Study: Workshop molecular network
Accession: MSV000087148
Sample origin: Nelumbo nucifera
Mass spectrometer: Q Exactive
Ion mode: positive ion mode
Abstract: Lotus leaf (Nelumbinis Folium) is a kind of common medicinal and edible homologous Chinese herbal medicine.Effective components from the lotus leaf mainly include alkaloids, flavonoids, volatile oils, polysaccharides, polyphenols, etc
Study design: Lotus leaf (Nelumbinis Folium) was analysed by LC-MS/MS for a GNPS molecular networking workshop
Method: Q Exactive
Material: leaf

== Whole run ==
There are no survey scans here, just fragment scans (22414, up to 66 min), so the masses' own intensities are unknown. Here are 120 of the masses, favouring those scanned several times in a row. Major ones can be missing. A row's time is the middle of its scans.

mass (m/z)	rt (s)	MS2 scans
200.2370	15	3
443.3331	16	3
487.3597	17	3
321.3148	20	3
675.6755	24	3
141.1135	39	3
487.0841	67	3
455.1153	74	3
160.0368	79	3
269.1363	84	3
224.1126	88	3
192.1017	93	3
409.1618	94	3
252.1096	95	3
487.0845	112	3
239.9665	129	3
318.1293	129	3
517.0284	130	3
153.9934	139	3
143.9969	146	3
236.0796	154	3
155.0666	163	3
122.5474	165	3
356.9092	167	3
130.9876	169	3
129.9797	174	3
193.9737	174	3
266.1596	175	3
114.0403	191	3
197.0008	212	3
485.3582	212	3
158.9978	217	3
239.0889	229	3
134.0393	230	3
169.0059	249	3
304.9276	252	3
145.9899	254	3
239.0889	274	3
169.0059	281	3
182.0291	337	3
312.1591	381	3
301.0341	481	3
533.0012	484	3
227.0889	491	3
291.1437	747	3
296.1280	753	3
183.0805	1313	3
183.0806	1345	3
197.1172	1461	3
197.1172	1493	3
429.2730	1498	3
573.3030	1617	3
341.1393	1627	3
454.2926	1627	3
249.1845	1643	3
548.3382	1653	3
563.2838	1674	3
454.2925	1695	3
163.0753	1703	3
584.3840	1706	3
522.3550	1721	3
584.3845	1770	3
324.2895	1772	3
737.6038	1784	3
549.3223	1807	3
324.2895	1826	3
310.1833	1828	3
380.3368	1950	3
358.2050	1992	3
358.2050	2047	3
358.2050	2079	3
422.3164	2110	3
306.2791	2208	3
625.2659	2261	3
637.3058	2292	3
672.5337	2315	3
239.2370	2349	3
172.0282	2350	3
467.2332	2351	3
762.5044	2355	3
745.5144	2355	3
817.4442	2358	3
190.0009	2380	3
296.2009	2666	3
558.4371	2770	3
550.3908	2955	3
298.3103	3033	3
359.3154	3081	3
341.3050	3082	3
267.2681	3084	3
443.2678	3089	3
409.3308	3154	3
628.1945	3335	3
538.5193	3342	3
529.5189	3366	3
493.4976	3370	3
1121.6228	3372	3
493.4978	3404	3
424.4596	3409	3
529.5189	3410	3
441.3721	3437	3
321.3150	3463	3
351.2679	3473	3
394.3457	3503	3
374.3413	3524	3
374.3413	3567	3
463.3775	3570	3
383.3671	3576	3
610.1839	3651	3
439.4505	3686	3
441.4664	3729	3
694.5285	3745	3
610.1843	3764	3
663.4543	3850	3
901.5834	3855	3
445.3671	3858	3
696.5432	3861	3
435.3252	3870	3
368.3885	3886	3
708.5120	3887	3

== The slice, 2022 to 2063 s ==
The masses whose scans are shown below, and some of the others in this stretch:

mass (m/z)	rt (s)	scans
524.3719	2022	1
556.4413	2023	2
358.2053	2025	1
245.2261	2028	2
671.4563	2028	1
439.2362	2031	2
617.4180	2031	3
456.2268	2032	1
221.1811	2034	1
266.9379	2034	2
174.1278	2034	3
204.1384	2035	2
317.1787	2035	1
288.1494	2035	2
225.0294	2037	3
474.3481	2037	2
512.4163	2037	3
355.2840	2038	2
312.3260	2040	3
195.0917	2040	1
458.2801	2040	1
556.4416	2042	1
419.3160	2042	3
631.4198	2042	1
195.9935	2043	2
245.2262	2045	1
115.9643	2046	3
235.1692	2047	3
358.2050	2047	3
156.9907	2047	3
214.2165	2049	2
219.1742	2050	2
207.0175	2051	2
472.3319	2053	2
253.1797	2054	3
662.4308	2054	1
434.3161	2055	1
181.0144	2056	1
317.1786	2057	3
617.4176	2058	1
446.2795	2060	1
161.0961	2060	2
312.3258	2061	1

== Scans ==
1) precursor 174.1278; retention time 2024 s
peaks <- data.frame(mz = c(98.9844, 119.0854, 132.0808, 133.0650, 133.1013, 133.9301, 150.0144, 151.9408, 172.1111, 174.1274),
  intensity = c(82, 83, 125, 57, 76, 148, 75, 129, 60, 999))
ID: Tentative composition C12H16N+.

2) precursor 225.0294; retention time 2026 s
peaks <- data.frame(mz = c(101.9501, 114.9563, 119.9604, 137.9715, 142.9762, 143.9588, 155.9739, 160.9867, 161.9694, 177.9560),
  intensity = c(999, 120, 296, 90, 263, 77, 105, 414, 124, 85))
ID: Reads as inorganic or metal-containing ion.

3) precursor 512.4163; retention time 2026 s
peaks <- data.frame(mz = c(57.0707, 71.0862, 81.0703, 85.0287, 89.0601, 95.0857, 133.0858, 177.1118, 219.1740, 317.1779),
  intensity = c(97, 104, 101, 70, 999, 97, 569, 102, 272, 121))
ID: Tentative composition C26H58NO8+.
Annotated peaks: 219.1740 C15H23O+; 177.1118 C8H17O4+; 133.0858 C6H13O3+; 95.0857 C7H11+; 89.0601 C4H9O2+; 85.0287 C4H5O2+; 81.0703 C6H9+; 71.0862 C5H11+; 57.0707 C4H9+
Chance of each structure for C26H54O8 [M+NH4]+: Dodecylheptaglycol, CCCCCCCCCCCCOCCOCCOCCOCCOCCOCCOCCO, p=0.35; none of these, p=0.65

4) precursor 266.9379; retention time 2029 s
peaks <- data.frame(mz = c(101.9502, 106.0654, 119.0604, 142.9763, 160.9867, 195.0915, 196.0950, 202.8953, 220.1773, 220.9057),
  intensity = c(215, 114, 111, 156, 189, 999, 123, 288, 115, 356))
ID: No confident formula. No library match.

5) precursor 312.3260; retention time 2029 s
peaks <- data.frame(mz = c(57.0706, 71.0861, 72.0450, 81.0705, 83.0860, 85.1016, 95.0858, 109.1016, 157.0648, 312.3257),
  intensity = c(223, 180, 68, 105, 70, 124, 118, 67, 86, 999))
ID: Likely formula C20H41NO ([M+H]+, ion C20H42NO+).
Annotated peaks: 312.3257 C20H42NO+ precursor; 109.1016 C8H13+; 95.0858 C7H11+; 85.1016 C6H13+; 83.0860 C6H11+; 81.0705 C6H9+; 72.0450 C3H6NO+; 71.0861 C5H11+; 57.0706 C4H9+

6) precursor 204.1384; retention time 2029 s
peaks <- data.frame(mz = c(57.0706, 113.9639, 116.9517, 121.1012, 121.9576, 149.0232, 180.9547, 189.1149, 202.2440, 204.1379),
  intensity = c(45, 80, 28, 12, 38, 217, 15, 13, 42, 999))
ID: Tentative composition C13H18NO+.

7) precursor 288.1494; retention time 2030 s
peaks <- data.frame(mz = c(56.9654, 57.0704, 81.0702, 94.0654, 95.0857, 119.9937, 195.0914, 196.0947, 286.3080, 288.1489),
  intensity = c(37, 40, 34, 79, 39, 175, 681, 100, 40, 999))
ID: Tentatively Triphenylguanidine, c1ccc(N=C(Nc2ccccc2)Nc2ccccc2)cc1 or a related isomer (C19H17N3, [M+H]+).
Annotated peaks: 288.1489 C19H18N3+ precursor; 195.0914 C13H11N2+ (loss of C6H7N); 95.0857 C7H11+ (loss of C12H7N3); 94.0654 C6H8N+ (loss of C13H10N2); 81.0702 C6H9+; 57.0704 C4H9+
Chance of each structure for C19H17N3 [M+H]+: Triphenylguanidine, c1ccc(N=C(Nc2ccccc2)Nc2ccccc2)cc1, p=0.12; C.I. Basic Red 9, N=C1C=CC(=C(c2ccc(N)cc2)c2ccc(N)cc2)C=C1, p=0.06; none of these, p=0.82

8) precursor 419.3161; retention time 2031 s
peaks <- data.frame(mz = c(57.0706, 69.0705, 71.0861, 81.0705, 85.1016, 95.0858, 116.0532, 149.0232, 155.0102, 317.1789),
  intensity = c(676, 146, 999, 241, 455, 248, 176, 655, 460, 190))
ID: Likely formula C26H42O4 ([M+H]+, ion C26H43O4+).
Annotated peaks: 149.0232 C8H5O3+; 95.0858 C7H11+; 85.1016 C6H13+; 81.0705 C6H9+; 71.0861 C5H11+; 69.0705 C5H9+; 57.0706 C4H9+
Chance of each structure for C26H42O4 [M+H]+: Maxacalcitol, C=C1C(=CC=C2CCCC3(C)C2CCC3C(C)OCCC(C)(C)O)CC(O)CC1O, p=0.34; Diisononyl phthalate, CC(C)CCCCCCOC(=O)c1ccccc1C(=O)OCCCCCCC(C)C, p=0.06; none of these, p=0.60

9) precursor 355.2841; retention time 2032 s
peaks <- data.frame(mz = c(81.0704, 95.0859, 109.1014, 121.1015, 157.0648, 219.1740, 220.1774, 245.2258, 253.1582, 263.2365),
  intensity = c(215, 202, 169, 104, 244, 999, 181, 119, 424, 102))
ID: Likely formula C21H38O4 ([M+H]+, ion C21H39O4+). Much of the strong signal is not assigned to this ion.

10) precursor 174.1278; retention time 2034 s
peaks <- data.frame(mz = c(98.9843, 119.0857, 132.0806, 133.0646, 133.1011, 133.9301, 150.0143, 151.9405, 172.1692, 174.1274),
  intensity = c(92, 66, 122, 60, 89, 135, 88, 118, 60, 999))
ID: Losses from the precursor: C3H6 to 132.0806. Fragments with one fitting formula: 133.1011 C10H13+, 132.0806 C9H10N+, 119.0857 C9H11+. No confident formula. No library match.

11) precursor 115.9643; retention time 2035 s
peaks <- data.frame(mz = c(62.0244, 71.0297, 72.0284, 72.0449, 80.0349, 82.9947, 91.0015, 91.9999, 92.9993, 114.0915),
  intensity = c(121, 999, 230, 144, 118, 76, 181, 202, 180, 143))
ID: No confident formula. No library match.

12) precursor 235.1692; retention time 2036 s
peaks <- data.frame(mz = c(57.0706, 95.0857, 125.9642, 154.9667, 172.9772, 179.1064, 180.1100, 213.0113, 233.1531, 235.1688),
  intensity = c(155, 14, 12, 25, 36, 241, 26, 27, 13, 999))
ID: Tentatively 3,5-Ditert-butyl-4-hydroxybenzaldehyde, CC(C)(C)c1cc(C=O)cc(C(C)(C)C)c1O or a related isomer (C15H22O2, [M+H]+).
Annotated peaks: 235.1688 C15H23O2+ precursor; 179.1064 C11H15O2+ (loss of C4H8); 95.0857 C7H11+ (loss of C8H12O2); 57.0706 C4H9+ (loss of C11H14O2)
Chance of each structure for C15H22O2 [M+H]+: 3,5-Ditert-butyl-4-hydroxybenzaldehyde, CC(C)(C)c1cc(C=O)cc(C(C)(C)C)c1O, p=0.42; 3,5-Di-tert-butylsalicylaldehyde, CC(C)(C)c1cc(C=O)c(O)c(C(C)(C)C)c1, p=0.06; none of these, p=0.52

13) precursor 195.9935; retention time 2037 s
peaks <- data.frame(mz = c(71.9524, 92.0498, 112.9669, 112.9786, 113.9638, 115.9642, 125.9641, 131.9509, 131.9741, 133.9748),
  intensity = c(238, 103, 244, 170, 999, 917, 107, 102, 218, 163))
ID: Reads as inorganic or metal-containing ion.

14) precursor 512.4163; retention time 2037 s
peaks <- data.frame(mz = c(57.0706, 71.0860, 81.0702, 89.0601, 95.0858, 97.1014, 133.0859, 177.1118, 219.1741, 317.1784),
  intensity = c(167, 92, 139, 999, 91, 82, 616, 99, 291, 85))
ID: Tentative composition C26H58NO8+.
Annotated peaks: 219.1741 C15H23O+; 177.1118 C8H17O4+; 133.0859 C6H13O3+; 97.1014 C7H13+; 95.0858 C7H11+; 89.0601 C4H9O2+; 81.0702 C6H9+; 71.0860 C5H11+; 57.0706 C4H9+
Chance of each structure for C26H54O8 [M+NH4]+: Dodecylheptaglycol, CCCCCCCCCCCCOCCOCCOCCOCCOCCOCCOCCO, p=0.35; none of these, p=0.65

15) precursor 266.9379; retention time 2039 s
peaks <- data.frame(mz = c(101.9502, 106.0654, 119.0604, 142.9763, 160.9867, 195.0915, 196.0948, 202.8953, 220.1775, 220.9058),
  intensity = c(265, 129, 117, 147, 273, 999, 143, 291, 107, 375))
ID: No confident formula. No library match.

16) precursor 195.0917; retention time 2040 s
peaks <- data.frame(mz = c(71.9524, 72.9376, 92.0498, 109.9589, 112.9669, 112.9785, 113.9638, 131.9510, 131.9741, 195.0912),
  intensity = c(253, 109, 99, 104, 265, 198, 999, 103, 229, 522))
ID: Ion formula C13H11N2+; adduct and structure open. May be an in-source fragment. Much of the strong signal is not assigned to this ion.

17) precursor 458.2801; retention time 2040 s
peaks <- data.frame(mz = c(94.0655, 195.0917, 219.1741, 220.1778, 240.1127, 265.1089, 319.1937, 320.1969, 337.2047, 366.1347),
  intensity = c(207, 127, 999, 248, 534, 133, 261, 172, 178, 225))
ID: Fragments with one fitting formula: 94.0655 C6H8N+. No confident formula. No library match.

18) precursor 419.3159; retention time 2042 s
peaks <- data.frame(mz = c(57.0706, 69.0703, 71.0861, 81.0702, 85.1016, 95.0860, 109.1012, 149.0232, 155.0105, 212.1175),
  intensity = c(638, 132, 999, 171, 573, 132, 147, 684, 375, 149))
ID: Tentatively Diisononyl phthalate, CC(C)CCCCCCOC(=O)c1ccccc1C(=O)OCCCCCCC(C)C or a related isomer (C26H42O4, [M+H]+). Likely class: Benzene and substituted derivatives.
Annotated peaks: 149.0232 C8H5O3+; 109.1012 C8H13+; 95.0860 C7H11+; 85.1016 C6H13+; 81.0702 C6H9+; 71.0861 C5H11+; 69.0703 C5H9+; 57.0706 C4H9+

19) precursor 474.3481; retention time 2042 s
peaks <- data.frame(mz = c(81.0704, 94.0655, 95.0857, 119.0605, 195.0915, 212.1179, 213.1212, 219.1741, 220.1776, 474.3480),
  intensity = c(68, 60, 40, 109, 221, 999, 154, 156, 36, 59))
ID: Fragments with one fitting formula: 119.0605 C7H7N2+, 94.0655 C6H8N+, 81.0704 C6H9+. No confident formula. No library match.

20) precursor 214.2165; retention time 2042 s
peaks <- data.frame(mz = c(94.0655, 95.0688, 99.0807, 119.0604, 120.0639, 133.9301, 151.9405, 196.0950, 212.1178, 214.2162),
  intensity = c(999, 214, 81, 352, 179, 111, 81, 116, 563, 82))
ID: Tentative composition C13H28NO+.

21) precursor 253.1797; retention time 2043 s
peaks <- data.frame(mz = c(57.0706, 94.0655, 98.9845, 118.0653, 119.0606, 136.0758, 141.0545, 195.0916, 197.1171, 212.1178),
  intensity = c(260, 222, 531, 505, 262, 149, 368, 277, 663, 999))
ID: Likely formula C15H24O3 ([M+H]+, ion C15H25O3+). Much of the strong signal is not assigned to this ion.

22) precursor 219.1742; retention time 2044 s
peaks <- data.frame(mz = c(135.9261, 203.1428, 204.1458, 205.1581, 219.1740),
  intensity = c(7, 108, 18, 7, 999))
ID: Likely formula C15H22O ([M+H]+, ion C15H23O+).
Annotated peaks: 219.1740 C15H23O+ precursor; 205.1581 C14H21O+ (loss of CH2); 203.1428 C14H19O+ (loss of CH4)
Chance of each structure for C15H22O [M+H]+: 3,4,4a,8,8-pentamethyl-6,7-dihydro-5H-naphthalen-2-one, CC1=C(C)C2(C)CCCC(C)(C)C2=CC1=O, p=0.05; 2,2,3,4,5,6,7-heptamethyl-4H-1-benzofuran, CC1=C2OC(C)(C)C(C)=C2C(C)C(C)=C1C, p=0.05; CC1C(=O)C2=C(CC(C)(C)C2)C2(C)CCC12 (in silico), p=0.04; none of these, p=0.86

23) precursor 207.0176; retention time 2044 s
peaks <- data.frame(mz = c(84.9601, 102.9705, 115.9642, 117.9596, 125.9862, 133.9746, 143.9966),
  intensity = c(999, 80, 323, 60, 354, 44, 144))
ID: Reads as inorganic or metal-containing ion.

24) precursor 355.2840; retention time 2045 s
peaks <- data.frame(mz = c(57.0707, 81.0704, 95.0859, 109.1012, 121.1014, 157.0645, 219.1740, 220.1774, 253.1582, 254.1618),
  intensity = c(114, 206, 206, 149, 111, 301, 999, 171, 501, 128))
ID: Likely formula C21H38O4 ([M+H]+, ion C21H39O4+). Much of the strong signal is not assigned to this ion.

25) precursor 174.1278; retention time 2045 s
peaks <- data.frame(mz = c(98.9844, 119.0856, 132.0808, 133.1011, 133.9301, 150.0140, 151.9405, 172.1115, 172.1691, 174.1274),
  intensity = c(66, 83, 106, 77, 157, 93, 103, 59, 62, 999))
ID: Tentative composition C12H16N+. The call may need more than this one scan.

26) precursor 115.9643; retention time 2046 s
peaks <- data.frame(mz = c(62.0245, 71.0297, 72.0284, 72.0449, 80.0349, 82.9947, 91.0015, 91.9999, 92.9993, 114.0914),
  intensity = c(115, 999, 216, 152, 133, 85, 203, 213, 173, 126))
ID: No confident formula. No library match.

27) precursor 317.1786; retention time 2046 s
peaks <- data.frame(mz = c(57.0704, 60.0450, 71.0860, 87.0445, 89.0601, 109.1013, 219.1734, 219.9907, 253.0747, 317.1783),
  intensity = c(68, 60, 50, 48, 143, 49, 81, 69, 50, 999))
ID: Fragments with one fitting formula: 109.1013 C8H13+, 89.0601 C4H9O2+, 87.0445 C4H7O2+, 71.0860 C5H11+, 57.0704 C4H9+. No confident formula. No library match.

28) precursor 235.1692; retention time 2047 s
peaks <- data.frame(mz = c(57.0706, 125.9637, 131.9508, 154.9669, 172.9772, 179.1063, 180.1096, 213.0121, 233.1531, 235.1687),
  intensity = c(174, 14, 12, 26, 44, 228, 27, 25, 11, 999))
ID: Tentatively 3,5-Ditert-butyl-4-hydroxybenzaldehyde, CC(C)(C)c1cc(C=O)cc(C(C)(C)C)c1O or a related isomer (C15H22O2, [M+H]+).
Annotated peaks: 235.1687 C15H23O2+ precursor; 179.1063 C11H15O2+ (loss of C4H8); 57.0706 C4H9+ (loss of C11H14O2)
Chance of each structure for C15H22O2 [M+H]+: 3,5-Ditert-butyl-4-hydroxybenzaldehyde, CC(C)(C)c1cc(C=O)cc(C(C)(C)C)c1O, p=0.41; 3,5-Di-tert-butylsalicylaldehyde, CC(C)(C)c1cc(C=O)c(O)c(C(C)(C)C)c1, p=0.06; none of these, p=0.53

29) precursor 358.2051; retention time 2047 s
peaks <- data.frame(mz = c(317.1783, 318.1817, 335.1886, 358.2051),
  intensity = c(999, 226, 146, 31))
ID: Ranked ion formulas (unconfirmed): C18H32NO4S+, score 0.09. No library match.

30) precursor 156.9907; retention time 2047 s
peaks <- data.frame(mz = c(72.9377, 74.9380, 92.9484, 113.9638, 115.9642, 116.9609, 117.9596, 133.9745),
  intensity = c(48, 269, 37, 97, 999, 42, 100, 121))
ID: Reads as inorganic or metal-containing ion.

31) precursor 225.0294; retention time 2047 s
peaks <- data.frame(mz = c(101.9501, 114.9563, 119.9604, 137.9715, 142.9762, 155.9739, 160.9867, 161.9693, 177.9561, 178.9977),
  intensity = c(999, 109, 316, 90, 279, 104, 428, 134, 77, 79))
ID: Reads as inorganic or metal-containing ion.

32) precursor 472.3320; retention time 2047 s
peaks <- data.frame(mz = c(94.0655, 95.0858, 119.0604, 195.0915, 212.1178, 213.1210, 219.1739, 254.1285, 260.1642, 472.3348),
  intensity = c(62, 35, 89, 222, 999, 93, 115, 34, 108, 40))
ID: Tentative composition C31H42N3O+.
Annotated peaks: 472.3348 C31H42N3O+ precursor; 219.1739 C15H23O+; 212.1178 C13H14N3+; 195.0915 C13H11N2+; 119.0604 C7H7N2+; 94.0655 C6H8N+

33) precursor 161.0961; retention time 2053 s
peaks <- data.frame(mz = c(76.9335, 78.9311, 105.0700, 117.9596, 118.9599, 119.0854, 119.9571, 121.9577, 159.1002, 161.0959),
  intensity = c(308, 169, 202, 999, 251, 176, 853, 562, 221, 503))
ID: Tentative composition C11H13O+. The call may need more than this one scan. Much of the strong signal is not assigned to this ion.

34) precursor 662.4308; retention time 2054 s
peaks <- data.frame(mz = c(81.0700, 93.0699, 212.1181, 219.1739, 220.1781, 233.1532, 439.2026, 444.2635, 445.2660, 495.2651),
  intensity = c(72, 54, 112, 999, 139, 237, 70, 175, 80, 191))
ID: Fragments with one fitting formula: 93.0699 C7H9+, 81.0700 C6H9+. No confident formula. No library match.

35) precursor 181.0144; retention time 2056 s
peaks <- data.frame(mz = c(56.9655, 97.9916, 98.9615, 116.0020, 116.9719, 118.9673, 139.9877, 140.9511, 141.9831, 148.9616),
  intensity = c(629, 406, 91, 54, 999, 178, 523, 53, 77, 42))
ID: Reads as inorganic or metal-containing ion.

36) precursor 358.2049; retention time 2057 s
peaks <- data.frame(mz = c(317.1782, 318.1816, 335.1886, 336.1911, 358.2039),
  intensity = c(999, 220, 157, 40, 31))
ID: Ranked ion formulas (unconfirmed): C18H32NO4S+, score 0.17. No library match.

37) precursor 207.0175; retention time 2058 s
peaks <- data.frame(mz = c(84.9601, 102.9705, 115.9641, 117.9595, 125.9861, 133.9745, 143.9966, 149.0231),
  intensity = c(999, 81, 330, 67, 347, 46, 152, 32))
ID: Reads as inorganic or metal-containing ion.

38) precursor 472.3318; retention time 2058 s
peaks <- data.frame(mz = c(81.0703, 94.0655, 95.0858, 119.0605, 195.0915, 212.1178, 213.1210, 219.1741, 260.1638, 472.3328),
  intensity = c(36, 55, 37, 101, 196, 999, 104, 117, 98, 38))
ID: Tentative composition C31H42N3O+.
Annotated peaks: 472.3328 C31H42N3O+ precursor; 219.1741 C15H23O+; 212.1178 C13H14N3+; 195.0915 C13H11N2+; 119.0605 C7H7N2+; 94.0655 C6H8N+

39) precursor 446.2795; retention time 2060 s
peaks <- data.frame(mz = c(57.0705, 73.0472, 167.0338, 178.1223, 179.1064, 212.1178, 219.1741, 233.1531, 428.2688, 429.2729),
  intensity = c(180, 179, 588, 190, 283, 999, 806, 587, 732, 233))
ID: Losses from the precursor: H2O to 428.2688. Fragments with one fitting formula: 167.0338 C8H7O4+. No confident formula. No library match.

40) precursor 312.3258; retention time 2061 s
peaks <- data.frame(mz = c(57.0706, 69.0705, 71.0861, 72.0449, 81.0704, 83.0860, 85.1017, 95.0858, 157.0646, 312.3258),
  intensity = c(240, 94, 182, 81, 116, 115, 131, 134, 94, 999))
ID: Likely formula C20H41NO ([M+H]+, ion C20H42NO+).
Annotated peaks: 312.3258 C20H42NO+ precursor; 95.0858 C7H11+; 85.1017 C6H13+; 83.0860 C6H11+; 81.0704 C6H9+; 72.0449 C3H6NO+; 71.0861 C5H11+; 69.0705 C5H9+; 57.0706 C4H9+

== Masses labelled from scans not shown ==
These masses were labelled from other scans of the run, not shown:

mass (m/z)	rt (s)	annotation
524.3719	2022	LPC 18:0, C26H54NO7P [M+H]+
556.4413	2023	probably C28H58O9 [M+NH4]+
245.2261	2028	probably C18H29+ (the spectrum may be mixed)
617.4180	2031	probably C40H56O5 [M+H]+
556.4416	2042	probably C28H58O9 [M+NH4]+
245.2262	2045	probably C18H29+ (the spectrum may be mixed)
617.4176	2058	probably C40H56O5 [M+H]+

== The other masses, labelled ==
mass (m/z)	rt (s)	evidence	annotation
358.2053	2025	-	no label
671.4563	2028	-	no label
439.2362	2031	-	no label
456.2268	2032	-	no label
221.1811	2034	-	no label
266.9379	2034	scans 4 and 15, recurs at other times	no label (perhaps background, or a peak's tail)
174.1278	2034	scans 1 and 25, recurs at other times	tentatively C12H16N+ (perhaps background, or a peak's tail)
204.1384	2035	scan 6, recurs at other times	tentatively C13H18NO+ (perhaps background, or a peak's tail)
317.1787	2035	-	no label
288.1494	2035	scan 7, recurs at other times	tentatively Triphenylguanidine or an isomer, C19H17N3 [M+H]+, usually a lab contaminant (perhaps background, or a peak's tail)
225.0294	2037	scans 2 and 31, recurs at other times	probably an inorganic or metal-containing ion (perhaps background, or a peak's tail)
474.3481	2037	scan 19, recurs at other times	no label (perhaps background, or a peak's tail)
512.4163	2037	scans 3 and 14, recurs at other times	tentatively C26H58NO8+ (perhaps background, or a peak's tail)
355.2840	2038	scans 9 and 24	probably C21H38O4 [M+H]+ (the spectrum may be mixed)
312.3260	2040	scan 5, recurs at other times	probably C20H41NO [M+H]+ (perhaps background, or a peak's tail)
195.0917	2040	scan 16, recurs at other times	probably C13H11N2+ (the spectrum may be mixed) (perhaps background, or a peak's tail)
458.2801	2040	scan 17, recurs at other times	no label (perhaps background, or a peak's tail)
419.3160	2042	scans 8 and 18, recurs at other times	tentatively Diisononyl phthalate or an isomer, C26H42O4 [M+H]+, usually a lab contaminant (perhaps background, or a peak's tail)
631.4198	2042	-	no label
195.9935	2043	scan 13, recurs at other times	probably an inorganic or metal-containing ion (perhaps background, or a peak's tail)
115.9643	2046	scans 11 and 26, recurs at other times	no label (perhaps background, or a peak's tail)
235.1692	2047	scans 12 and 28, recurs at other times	tentatively 3,5-Ditert-butyl-4-hydroxybenzaldehyde or an isomer, C15H22O2 [M+H]+, usually a lab contaminant (perhaps background, or a peak's tail)
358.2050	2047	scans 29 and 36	no label
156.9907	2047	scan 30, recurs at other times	probably an inorganic or metal-containing ion (perhaps background, or a peak's tail)
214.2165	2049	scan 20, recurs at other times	tentatively C13H28NO+ (perhaps background, or a peak's tail)
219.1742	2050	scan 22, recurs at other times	probably C15H22O [M+H]+ (perhaps background, or a peak's tail)
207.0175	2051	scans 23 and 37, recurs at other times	probably an inorganic or metal-containing ion (perhaps background, or a peak's tail)
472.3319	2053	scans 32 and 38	tentatively C31H42N3O+
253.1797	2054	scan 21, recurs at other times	probably C15H24O3 [M+H]+ (the spectrum may be mixed) (perhaps background, or a peak's tail)
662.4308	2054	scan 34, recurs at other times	no label (perhaps background, or a peak's tail)
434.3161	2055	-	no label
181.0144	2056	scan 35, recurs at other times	probably an inorganic or metal-containing ion (perhaps background, or a peak's tail)
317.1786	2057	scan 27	no label
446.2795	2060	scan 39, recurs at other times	no label (perhaps background, or a peak's tail)
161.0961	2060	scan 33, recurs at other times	tentatively C11H13O+ (the spectrum may be mixed) (perhaps background, or a peak's tail)
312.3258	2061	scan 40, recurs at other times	probably C20H41NO [M+H]+ (perhaps background, or a peak's tail)